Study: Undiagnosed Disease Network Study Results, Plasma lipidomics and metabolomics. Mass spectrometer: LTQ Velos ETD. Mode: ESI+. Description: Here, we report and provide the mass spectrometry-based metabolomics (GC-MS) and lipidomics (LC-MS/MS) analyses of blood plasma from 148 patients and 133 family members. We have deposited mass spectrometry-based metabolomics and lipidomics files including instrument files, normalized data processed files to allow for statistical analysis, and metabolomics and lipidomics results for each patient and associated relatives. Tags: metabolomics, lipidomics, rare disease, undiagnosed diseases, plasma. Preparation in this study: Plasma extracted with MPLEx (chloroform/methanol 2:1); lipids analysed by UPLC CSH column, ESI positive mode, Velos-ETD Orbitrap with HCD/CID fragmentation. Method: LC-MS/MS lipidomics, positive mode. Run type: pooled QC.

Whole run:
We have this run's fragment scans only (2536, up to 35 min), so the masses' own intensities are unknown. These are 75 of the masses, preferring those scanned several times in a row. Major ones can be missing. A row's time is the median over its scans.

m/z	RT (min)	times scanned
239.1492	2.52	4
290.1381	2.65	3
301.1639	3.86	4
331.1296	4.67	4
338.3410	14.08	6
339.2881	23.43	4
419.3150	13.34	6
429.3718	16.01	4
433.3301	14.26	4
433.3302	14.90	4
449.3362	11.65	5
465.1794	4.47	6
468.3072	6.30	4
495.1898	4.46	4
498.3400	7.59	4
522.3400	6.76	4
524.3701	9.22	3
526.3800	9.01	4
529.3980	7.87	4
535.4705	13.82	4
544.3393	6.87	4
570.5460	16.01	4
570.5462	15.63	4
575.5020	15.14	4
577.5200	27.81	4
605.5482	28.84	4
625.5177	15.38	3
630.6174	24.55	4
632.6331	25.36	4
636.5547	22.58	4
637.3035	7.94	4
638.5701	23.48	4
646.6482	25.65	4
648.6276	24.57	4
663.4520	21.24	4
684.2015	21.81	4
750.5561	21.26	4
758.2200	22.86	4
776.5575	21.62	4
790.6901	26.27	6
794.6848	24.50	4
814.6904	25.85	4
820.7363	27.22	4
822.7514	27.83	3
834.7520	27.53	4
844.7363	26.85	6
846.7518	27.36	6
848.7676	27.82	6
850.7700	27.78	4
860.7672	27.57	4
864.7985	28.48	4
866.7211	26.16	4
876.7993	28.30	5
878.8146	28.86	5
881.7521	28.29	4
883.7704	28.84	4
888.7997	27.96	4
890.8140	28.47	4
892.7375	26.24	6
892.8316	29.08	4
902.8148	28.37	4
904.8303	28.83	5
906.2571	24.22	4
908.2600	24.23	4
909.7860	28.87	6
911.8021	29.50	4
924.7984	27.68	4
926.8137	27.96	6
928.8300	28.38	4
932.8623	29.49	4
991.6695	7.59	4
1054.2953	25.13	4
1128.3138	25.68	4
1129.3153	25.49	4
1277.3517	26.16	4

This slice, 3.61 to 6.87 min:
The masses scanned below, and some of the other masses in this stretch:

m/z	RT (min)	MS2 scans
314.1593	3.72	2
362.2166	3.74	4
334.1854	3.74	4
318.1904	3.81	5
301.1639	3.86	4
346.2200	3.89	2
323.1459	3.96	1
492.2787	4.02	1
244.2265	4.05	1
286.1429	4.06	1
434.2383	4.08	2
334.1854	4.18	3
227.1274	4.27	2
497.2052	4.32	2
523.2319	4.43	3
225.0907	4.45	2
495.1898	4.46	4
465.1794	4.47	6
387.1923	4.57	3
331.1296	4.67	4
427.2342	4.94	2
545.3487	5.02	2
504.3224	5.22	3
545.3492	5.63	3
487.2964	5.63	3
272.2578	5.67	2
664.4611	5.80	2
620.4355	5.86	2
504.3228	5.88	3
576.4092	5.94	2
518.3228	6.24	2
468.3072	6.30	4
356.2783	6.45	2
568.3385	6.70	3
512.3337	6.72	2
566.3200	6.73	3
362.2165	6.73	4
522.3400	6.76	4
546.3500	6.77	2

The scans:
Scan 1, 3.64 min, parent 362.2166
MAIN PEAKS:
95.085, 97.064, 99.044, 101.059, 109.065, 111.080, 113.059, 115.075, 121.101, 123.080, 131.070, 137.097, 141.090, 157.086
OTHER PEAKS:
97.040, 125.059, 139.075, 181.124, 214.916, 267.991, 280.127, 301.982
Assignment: C17H32NO7+; most likely C17H28O7 as [M+NH4]+. No structure assigned. Confidence 0.79.
Peaks:
- 95.085 C7H11+
- 97.064 C6H9O+
- 99.044 C5H7O2+
- 101.059 C5H9O2+
- 109.065 C7H9O+
- 111.080 C7H11O+
- 113.059 C6H9O2+
- 115.075 C6H11O2+
- 121.101 C9H13+
- 123.080 C8H11O+
- 125.059 C7H9O2+
- 131.070 C6H11O3+
- 137.097 C9H13O+
- 139.075 C8H11O2+
- 141.090 C8H13O2+
- 157.086 C8H13O3+

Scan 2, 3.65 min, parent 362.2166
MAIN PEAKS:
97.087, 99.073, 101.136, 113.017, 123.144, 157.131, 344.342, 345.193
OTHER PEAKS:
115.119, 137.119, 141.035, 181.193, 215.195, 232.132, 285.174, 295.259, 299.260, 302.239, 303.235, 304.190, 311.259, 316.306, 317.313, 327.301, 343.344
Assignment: Composition C17H32NO7+; not identified further. This scan alone may not settle the call.

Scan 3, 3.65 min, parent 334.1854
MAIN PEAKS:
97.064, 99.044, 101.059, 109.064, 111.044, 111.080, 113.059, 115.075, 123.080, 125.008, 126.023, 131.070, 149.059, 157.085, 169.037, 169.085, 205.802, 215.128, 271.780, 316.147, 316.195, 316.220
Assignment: C15H28NO7+; most likely C15H24O7 as [M+NH4]+. No structure assigned. This scan alone may not settle the call. Confidence 0.75.
Peaks:
- 97.064 C6H9O+
- 99.044 C5H7O2+
- 101.059 C5H9O2+
- 109.064 C7H9O+
- 111.044 C6H7O2+
- 111.080 C7H11O+
- 113.059 C6H9O2+
- 115.075 C6H11O2+
- 123.080 C8H11O+
- 131.070 C6H11O3+
- 149.059 C9H9O2+
- 169.037 C7H7NO4+•
- 169.085 C9H13O3+
- 215.128 C11H19O4+

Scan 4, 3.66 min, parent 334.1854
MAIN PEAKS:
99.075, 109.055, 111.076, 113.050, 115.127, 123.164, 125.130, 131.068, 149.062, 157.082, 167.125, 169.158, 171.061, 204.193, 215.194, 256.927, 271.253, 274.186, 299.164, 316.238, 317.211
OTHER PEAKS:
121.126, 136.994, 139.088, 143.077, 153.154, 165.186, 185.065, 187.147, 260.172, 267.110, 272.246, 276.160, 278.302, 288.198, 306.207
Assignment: Composition C15H28NO7+; not identified further. This scan alone may not settle the call. Some main peaks are unassigned, so the spectrum may be mixed.

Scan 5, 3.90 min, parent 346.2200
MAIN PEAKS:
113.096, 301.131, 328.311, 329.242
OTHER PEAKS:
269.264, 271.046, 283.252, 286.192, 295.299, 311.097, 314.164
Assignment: Composition C17H32NO6+; not identified further. This scan alone may not settle the call. Some main peaks are unassigned, so the spectrum may be mixed.

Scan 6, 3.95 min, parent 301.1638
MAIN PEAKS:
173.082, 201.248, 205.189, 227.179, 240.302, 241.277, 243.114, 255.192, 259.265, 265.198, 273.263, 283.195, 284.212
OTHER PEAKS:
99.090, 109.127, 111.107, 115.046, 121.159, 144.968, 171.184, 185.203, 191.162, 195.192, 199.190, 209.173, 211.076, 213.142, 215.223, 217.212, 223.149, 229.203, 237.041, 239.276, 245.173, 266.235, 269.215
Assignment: Tentative composition C15H25O6+. Another ion of the same compound would help confirm this.

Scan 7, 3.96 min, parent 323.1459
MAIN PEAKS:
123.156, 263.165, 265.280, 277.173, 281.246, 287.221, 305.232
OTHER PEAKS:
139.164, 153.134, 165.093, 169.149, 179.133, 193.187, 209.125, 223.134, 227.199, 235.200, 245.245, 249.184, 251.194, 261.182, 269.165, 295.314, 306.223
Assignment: Composition C15H24NaO6+; not identified further. Another ion of the same compound would help confirm this.

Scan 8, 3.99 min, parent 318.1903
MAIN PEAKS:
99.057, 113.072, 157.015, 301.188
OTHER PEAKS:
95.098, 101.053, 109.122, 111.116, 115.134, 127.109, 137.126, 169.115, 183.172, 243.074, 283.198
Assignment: Tentative composition C15H28NO6+. This scan alone may not settle the call. Confidence 0.78.
Peaks:
- 111.116 C8H15+

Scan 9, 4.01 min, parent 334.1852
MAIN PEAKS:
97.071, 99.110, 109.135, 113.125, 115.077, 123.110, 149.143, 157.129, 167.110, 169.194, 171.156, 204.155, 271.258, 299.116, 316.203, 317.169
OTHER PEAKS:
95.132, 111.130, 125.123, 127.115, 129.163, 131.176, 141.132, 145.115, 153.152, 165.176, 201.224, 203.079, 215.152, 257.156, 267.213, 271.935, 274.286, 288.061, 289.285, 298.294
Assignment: Composition C15H28NO7+; not identified further. This scan alone may not settle the call. Some main peaks are unassigned, so the spectrum may be mixed.

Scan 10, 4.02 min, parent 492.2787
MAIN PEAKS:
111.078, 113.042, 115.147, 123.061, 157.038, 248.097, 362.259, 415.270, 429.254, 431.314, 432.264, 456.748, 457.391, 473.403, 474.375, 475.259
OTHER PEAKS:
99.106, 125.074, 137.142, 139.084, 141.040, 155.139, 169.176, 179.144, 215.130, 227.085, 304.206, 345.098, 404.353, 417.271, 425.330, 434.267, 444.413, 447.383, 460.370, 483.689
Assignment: Composition C23H42NO10+; not identified further. This scan alone may not settle the call.

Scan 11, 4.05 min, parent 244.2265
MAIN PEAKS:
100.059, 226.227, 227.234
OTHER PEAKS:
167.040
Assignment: Composition C14H30NO2+; not identified further. This scan alone may not settle the call.

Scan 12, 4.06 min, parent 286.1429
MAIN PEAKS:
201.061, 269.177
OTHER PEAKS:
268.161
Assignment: Tentative composition C17H20NO3+. This scan alone may not settle the call. Some main peaks are unassigned, so the spectrum may be mixed.

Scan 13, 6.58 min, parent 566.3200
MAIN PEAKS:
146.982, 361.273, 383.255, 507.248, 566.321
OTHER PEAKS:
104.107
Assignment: Probably LPC 20:4, C28H50NO7P, as [M+Na]+. Confidence 0.85.
Peaks:
- 146.982 C2H5NaO4P+
- 361.273 C23H37O3+
- 507.248 C25H41NaO7P+
- 566.321 C28H50NNaO7P+ precursor

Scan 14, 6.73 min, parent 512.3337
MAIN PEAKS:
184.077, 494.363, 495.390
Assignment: Tentative composition C24H51NO8P+. Some main peaks are unassigned, so the spectrum may be mixed.

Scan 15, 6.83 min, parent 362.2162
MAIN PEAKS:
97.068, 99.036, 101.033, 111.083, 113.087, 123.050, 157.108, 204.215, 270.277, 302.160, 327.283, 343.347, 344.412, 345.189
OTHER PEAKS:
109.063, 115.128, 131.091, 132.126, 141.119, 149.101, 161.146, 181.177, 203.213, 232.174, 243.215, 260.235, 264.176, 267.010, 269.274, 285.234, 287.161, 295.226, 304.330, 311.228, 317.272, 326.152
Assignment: Composition C17H32NO7+; not identified further. This scan alone may not settle the call.

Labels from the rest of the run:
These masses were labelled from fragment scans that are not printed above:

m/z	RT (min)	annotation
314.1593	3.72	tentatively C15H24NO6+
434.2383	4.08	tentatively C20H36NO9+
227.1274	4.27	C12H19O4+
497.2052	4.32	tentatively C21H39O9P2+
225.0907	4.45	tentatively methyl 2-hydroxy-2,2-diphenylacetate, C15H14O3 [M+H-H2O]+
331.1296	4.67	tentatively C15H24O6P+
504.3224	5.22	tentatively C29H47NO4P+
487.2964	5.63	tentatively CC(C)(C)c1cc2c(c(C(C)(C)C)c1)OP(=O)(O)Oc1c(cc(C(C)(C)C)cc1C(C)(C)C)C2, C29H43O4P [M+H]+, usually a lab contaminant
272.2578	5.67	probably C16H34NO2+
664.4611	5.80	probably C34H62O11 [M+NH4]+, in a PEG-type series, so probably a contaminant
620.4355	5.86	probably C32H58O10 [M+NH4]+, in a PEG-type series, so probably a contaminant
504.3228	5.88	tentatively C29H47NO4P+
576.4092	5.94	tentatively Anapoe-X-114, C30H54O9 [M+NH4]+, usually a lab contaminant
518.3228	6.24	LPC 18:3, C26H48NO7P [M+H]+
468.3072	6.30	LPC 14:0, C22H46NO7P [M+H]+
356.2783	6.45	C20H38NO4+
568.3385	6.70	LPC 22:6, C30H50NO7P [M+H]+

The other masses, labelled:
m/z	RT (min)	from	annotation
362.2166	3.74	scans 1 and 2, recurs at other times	probably C17H28O7 [M+NH4]+ (perhaps background, or a peak's tail)
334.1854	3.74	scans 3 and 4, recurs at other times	probably C15H24O7 [M+NH4]+ (perhaps background, or a peak's tail)
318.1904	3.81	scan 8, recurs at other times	tentatively C15H28NO6+ (perhaps background, or a peak's tail)
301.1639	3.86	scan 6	tentatively C15H25O6+
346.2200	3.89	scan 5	probably C17H32NO6+ (the spectrum may be mixed)
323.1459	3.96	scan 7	probably C15H24NaO6+
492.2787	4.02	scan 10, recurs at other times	probably C23H42NO10+ (perhaps background, or a peak's tail)
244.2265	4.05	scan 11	probably C14H30NO2+
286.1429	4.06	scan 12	tentatively C17H20NO3+ (the spectrum may be mixed)
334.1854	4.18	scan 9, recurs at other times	probably C15H28NO7+ (the spectrum may be mixed) (perhaps background, or a peak's tail)
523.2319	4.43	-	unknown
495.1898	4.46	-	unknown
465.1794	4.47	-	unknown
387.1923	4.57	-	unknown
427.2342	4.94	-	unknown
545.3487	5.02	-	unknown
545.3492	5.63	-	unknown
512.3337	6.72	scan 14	tentatively C24H51NO8P+ (the spectrum may be mixed)
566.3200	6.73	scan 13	likely LPC 20:4, C28H50NO7P [M+Na]+
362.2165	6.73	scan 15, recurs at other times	probably C17H32NO7+ (perhaps background, or a peak's tail)
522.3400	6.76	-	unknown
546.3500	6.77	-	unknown